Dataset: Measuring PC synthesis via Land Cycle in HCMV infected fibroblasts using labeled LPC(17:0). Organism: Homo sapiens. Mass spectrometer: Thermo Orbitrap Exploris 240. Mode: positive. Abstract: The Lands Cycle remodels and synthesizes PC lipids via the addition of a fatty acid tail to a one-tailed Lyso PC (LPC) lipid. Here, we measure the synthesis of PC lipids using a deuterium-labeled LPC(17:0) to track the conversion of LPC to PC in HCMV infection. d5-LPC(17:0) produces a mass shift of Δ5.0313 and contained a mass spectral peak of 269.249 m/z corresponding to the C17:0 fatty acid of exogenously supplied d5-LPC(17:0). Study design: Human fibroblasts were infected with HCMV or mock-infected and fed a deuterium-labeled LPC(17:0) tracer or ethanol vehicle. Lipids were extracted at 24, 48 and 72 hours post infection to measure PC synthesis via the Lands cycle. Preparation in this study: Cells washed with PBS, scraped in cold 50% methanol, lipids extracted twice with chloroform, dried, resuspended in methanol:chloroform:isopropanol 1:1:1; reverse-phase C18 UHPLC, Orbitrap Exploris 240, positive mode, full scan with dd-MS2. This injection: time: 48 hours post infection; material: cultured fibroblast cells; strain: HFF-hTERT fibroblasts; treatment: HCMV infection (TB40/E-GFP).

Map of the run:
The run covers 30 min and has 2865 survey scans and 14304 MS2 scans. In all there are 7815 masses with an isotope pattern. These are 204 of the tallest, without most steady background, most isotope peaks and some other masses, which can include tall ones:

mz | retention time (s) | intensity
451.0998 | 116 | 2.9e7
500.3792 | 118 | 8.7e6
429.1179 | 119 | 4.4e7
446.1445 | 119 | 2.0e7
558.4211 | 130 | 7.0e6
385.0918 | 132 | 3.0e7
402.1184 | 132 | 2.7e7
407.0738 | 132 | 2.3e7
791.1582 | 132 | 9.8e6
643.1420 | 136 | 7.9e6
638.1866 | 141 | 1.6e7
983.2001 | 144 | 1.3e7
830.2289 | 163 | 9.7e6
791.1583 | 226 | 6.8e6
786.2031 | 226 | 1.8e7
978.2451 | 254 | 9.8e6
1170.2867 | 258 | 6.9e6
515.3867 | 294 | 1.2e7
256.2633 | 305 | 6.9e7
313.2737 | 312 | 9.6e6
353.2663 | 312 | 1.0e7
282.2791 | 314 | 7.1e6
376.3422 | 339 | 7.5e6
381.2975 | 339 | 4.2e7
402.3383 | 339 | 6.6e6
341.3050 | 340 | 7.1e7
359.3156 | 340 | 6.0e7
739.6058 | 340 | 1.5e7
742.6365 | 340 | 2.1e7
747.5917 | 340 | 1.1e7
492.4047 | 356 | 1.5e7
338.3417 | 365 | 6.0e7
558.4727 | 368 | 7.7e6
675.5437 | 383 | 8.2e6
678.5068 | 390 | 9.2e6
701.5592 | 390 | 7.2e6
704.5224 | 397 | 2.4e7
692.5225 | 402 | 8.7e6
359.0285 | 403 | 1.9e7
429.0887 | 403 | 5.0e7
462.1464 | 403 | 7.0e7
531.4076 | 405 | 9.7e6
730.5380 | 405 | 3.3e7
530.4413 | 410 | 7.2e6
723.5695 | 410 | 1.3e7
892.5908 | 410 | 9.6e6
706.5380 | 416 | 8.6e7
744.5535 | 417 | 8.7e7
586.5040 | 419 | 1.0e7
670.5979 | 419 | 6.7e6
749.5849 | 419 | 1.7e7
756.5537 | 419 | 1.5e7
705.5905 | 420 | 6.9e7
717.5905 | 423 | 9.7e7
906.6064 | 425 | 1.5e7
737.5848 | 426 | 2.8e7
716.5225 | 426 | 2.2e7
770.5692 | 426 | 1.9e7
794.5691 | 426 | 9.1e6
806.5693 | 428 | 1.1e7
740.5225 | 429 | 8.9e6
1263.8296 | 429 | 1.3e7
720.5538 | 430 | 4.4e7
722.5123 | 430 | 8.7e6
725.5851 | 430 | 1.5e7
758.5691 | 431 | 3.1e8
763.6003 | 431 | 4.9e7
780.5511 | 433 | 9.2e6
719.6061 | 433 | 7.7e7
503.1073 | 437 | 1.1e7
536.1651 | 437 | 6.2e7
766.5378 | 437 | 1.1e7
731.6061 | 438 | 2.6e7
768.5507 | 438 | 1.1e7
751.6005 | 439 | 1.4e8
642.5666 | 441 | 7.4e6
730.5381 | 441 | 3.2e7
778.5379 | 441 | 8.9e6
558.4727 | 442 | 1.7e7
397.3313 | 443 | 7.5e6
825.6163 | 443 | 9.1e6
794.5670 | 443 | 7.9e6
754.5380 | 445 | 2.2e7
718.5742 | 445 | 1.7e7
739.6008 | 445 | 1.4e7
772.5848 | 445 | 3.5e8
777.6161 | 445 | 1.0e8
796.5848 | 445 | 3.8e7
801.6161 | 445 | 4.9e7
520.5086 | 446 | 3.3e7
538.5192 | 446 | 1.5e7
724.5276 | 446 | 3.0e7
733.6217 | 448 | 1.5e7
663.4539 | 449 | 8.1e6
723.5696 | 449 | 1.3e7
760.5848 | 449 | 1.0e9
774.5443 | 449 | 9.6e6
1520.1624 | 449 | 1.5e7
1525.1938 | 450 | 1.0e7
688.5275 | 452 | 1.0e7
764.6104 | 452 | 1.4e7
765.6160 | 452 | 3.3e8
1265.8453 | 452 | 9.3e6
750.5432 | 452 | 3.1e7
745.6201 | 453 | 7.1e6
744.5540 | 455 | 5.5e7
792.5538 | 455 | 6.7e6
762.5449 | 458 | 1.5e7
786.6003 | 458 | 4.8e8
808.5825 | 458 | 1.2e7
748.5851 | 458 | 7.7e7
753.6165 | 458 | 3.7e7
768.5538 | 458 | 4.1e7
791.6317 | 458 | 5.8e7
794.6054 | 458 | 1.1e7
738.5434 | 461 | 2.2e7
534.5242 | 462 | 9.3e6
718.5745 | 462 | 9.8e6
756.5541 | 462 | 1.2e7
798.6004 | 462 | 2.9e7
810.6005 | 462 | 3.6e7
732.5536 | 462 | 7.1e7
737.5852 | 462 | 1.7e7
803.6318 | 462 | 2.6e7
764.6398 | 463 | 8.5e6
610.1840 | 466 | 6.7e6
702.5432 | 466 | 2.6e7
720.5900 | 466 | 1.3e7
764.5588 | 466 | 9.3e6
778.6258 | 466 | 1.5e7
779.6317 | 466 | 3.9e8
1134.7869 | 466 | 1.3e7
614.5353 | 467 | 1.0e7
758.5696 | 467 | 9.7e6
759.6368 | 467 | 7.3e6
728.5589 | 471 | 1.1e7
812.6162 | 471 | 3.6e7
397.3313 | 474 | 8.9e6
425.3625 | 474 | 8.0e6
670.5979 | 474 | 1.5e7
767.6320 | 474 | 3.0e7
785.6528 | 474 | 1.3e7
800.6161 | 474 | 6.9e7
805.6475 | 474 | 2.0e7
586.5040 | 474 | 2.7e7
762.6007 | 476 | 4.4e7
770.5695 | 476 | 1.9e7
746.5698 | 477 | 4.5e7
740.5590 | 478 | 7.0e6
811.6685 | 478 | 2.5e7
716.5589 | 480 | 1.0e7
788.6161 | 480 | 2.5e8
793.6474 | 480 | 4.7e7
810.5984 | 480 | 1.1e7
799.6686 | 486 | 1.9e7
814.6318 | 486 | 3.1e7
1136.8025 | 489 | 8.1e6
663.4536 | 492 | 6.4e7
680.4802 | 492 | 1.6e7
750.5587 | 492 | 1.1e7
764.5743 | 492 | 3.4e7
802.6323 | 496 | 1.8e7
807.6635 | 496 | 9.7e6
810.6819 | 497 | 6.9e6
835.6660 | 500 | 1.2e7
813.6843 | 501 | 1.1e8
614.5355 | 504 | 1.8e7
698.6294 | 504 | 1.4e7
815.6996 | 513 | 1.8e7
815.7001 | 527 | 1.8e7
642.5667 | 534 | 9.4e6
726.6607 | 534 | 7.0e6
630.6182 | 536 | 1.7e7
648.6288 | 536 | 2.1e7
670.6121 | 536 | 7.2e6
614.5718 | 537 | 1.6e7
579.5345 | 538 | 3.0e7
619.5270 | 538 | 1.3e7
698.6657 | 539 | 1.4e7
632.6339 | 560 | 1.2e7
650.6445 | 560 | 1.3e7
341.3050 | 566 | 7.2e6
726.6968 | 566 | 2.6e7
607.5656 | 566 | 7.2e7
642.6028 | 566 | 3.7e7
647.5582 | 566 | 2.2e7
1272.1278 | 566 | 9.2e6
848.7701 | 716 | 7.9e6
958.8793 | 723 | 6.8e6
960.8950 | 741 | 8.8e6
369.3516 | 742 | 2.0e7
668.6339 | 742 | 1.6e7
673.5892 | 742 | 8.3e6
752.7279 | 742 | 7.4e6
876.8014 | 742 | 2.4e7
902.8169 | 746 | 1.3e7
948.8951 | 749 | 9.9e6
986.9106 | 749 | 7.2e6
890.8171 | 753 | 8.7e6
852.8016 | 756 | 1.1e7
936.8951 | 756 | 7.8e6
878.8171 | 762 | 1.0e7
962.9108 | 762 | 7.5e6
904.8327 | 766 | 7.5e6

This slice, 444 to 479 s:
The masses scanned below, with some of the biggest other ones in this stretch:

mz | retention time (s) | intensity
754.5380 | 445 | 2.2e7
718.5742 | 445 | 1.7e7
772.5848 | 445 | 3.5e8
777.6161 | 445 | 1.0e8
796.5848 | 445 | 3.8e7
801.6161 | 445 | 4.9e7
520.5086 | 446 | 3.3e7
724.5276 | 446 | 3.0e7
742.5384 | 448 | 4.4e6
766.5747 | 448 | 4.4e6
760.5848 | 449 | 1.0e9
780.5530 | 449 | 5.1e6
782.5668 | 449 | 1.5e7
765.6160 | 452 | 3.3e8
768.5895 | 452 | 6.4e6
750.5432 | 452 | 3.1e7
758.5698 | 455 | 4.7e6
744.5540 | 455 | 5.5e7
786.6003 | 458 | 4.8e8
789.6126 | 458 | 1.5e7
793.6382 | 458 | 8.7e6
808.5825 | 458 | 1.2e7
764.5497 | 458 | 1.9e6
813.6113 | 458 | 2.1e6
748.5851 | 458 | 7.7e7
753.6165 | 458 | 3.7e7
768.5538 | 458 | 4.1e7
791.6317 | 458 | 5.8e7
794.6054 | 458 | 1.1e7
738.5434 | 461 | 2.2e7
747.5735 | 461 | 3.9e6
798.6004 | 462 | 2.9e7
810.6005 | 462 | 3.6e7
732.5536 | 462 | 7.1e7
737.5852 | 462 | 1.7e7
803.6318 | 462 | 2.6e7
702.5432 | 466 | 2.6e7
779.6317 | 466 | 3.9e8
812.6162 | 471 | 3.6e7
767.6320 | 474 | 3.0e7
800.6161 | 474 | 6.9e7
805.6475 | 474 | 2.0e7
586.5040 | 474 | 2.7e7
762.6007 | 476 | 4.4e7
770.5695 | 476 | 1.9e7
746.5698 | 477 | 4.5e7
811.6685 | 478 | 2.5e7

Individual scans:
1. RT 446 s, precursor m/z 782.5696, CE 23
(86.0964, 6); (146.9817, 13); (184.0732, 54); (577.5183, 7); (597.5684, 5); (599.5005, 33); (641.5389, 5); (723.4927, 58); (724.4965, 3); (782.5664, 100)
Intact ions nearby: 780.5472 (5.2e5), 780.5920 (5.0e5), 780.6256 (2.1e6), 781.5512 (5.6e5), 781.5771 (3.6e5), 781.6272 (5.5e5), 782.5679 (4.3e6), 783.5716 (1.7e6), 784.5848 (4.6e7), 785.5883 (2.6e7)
Assigned product ions: 723.4927 C39H73NaO8P+, 599.5005 C37H68NaO4+, 146.9817 C2H5NaO4P+. The ion is C42H82NNaO8P+. Class: Glycerophospholipids.

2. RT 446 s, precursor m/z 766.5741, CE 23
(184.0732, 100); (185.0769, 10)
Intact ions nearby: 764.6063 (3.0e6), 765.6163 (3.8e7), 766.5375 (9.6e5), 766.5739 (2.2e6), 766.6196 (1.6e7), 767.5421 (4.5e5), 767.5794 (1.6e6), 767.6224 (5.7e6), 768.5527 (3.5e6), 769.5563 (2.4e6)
Ion formula probably C44H81NO7P+. Class: Glycerophospholipids. The spectrum may be mixed.

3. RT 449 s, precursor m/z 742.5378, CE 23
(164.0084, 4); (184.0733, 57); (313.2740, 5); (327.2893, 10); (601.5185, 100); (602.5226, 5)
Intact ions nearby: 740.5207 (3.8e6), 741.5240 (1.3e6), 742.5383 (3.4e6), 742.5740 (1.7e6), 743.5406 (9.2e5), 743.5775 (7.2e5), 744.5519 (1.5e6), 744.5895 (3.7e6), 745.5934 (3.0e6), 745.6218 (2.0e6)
Fragments: 601.5185 C39H69O4+, 327.2893 C20H39O3+, 184.0733 C5H15NO4P+. The ion is C41H77NO8P+. Class: Glycerophospholipids.

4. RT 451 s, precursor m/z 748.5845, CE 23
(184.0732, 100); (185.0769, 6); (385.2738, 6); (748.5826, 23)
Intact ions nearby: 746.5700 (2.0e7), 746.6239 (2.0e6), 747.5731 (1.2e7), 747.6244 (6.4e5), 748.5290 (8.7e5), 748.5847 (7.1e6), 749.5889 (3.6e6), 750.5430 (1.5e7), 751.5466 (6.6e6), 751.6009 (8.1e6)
Fragment formulas: 385.2738 C25H37O3+, 184.0732 C5H15NO4P+. phosphatidylcholine; PC 33:0; C41H82NO8P; [M+H]+.

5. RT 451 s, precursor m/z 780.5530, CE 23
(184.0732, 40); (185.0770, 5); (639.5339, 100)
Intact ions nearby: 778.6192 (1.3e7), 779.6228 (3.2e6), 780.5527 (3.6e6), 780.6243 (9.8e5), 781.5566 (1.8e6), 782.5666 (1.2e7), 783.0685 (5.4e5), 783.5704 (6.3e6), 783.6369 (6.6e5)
The ion is C44H79NO8P+. Class: Glycerophospholipids.

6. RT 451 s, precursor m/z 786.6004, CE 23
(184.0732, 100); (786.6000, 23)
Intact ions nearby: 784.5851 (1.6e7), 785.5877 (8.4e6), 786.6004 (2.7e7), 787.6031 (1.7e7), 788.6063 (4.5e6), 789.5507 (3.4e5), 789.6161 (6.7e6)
Ion formula probably C44H85NO8P+. Class: Glycerophospholipids.

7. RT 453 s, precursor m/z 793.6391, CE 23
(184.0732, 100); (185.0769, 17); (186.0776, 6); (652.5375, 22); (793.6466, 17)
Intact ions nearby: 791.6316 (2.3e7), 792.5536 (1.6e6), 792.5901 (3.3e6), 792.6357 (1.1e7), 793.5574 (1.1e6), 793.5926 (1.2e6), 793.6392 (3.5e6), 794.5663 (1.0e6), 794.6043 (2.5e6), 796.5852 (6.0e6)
Ion C43H90N2O8P+, likely [M+NH4]+ of C43H86NO8P; structure open. Class: Glycerophospholipids.

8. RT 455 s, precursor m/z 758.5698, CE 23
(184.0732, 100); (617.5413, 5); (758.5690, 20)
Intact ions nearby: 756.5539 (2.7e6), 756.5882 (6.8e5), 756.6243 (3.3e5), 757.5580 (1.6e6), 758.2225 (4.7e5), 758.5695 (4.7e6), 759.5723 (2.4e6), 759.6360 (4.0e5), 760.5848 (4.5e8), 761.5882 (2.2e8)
phosphatidylcholine; PC 34:2; C42H80NO8P; [M+H]+.

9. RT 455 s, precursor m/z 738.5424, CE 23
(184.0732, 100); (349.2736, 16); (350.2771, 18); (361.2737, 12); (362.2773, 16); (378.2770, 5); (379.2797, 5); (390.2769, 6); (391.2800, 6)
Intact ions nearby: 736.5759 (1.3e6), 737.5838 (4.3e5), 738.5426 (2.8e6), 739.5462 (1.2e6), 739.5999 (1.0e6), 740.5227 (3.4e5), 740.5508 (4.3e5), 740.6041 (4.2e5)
Fragments: 390.2769 C20H41NO4P+, 378.2770 C19H41NO4P+, 361.2737 C23H37O3+, 349.2736 C22H37O3+, 184.0732 C5H15NO4P+. Level 3: PC O-34:5 | C42H76NO7P | [M+H]+.

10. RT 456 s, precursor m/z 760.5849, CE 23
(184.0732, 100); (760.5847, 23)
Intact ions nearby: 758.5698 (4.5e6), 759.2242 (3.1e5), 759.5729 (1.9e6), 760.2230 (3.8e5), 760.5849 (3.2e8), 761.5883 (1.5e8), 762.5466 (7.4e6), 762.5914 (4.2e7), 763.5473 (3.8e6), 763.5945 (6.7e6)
Appears at about the same time as scan 1, and together they fit one molecule, C42H82NO8P, as [M+Na]+ there and [M+H]+ here. Lipid PC 34:1 (C42H82NO8P, [M+H]+); chains and positions are not fixed. A better scan would help confirm this.

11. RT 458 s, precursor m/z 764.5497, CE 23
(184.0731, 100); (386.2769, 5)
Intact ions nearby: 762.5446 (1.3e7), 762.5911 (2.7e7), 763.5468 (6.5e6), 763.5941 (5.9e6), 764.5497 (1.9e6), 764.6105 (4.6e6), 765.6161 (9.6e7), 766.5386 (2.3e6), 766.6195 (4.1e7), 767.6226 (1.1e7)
Ion formula probably C44H77NO7P+. What was isolated is the M+2 isotope of that ion. The spectrum may be mixed.

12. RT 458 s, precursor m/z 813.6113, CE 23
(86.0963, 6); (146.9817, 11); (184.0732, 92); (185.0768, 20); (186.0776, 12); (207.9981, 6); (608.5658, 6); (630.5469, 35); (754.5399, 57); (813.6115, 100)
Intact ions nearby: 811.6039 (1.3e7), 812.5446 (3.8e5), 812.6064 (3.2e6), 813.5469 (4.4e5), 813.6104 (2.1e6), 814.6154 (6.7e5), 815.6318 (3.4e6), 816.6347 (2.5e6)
Ion formula probably C45H86N2O8P+.

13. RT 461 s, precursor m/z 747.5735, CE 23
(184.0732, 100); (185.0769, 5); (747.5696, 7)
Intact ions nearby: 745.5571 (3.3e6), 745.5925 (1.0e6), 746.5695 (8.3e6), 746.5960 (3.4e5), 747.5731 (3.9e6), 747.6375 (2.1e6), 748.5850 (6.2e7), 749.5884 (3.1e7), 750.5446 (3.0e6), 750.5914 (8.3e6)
Lipid PC 33:1 (C41H80NO8P, [M+H]+); chains and positions are not fixed. What was isolated is the M+1 isotope of that ion.

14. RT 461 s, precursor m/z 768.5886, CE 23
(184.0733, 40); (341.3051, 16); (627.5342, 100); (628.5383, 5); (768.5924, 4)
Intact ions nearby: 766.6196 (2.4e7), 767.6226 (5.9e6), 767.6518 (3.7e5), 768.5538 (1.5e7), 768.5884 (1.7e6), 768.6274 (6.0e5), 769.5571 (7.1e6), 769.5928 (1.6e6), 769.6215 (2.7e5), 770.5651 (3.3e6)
Ion formula probably C44H83NO7P+. Class: Glycerophospholipids. A better scan would help confirm this. The spectrum may be mixed.

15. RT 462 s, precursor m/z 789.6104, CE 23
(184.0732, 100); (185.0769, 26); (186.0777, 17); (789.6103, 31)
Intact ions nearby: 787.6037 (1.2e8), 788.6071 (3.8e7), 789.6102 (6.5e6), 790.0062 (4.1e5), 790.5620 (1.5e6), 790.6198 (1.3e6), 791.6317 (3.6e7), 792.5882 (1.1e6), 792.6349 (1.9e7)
Ion formula probably C43H86N2O8P+. Another ion of the same compound would help confirm this.

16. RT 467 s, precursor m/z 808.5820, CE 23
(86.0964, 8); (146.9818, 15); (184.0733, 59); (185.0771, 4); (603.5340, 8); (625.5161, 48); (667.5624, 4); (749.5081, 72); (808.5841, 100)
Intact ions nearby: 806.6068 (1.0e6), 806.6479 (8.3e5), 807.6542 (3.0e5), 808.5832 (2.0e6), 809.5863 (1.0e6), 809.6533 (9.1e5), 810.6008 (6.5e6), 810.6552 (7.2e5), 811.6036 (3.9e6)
Ion formula probably C44H84NNaO8P+. Class: Glycerophospholipids. A better scan would help confirm this.

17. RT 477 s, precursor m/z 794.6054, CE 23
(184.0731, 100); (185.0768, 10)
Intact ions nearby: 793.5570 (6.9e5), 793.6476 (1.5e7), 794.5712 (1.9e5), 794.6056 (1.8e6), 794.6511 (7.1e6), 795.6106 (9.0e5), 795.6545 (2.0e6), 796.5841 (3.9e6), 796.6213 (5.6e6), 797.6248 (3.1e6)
Ion C46H85NO7P+, likely [M+H]+ of C46H84NO7P; structure open. Class: Glycerophospholipids. The spectrum may be mixed.

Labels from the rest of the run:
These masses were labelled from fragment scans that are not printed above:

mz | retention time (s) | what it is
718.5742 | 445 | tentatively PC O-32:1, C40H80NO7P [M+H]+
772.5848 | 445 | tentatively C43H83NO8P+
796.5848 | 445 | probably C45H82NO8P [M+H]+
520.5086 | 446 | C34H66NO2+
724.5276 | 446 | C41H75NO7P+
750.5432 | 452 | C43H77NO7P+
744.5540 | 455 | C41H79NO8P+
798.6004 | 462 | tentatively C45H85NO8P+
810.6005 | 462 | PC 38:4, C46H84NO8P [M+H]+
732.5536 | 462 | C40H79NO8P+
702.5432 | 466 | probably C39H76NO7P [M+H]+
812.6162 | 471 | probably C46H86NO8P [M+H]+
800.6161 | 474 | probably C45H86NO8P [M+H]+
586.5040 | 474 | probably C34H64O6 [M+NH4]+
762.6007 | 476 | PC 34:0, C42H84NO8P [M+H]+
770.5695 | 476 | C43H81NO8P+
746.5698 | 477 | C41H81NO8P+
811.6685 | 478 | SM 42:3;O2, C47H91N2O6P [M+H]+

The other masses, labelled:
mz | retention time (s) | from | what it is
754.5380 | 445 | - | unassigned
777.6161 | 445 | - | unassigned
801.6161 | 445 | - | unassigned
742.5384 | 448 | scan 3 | C41H77NO8P+
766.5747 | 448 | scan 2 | tentatively C44H81NO7P+ (the spectrum may be mixed)
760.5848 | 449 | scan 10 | likely PC 34:1, C42H82NO8P [M+H]+
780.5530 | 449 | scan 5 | C44H79NO8P+
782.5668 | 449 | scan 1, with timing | probably [M+Na]+ of the molecule that gives 760.5848 (likely PC 34:1)
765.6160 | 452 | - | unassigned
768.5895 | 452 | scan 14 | tentatively C44H83NO7P+ (the spectrum may be mixed)
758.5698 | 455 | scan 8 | PC 34:2, C42H80NO8P [M+H]+
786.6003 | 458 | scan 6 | tentatively C44H85NO8P+
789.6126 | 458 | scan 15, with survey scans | probably an isotope peak of 786.6003, and not the ion that its scan alone suggests
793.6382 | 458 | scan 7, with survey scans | probably an isotope peak of 791.6317, and not the ion that its scan alone suggests
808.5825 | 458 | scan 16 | tentatively C44H84NNaO8P+
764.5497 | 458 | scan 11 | perhaps an isotope peak of C44H77NO7P+
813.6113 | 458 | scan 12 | tentatively C45H86N2O8P+
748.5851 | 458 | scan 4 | PC 33:0, C41H82NO8P [M+H]+
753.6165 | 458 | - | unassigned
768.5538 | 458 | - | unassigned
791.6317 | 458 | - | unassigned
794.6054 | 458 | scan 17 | probably C46H84NO7P [M+H]+ (the spectrum may be mixed)
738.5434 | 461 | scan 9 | PC O-34:5, C42H76NO7P [M+H]+
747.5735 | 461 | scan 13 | perhaps an isotope peak of C41H81NO8P+
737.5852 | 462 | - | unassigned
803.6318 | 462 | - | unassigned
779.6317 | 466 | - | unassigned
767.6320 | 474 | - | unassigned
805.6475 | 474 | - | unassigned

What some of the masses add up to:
- At 449 s, 2 masses probably come from one molecule, likely PC 34:1 (C42H82NO8P): 760.5848 [M+H]+ and 782.5668 [M+Na]+.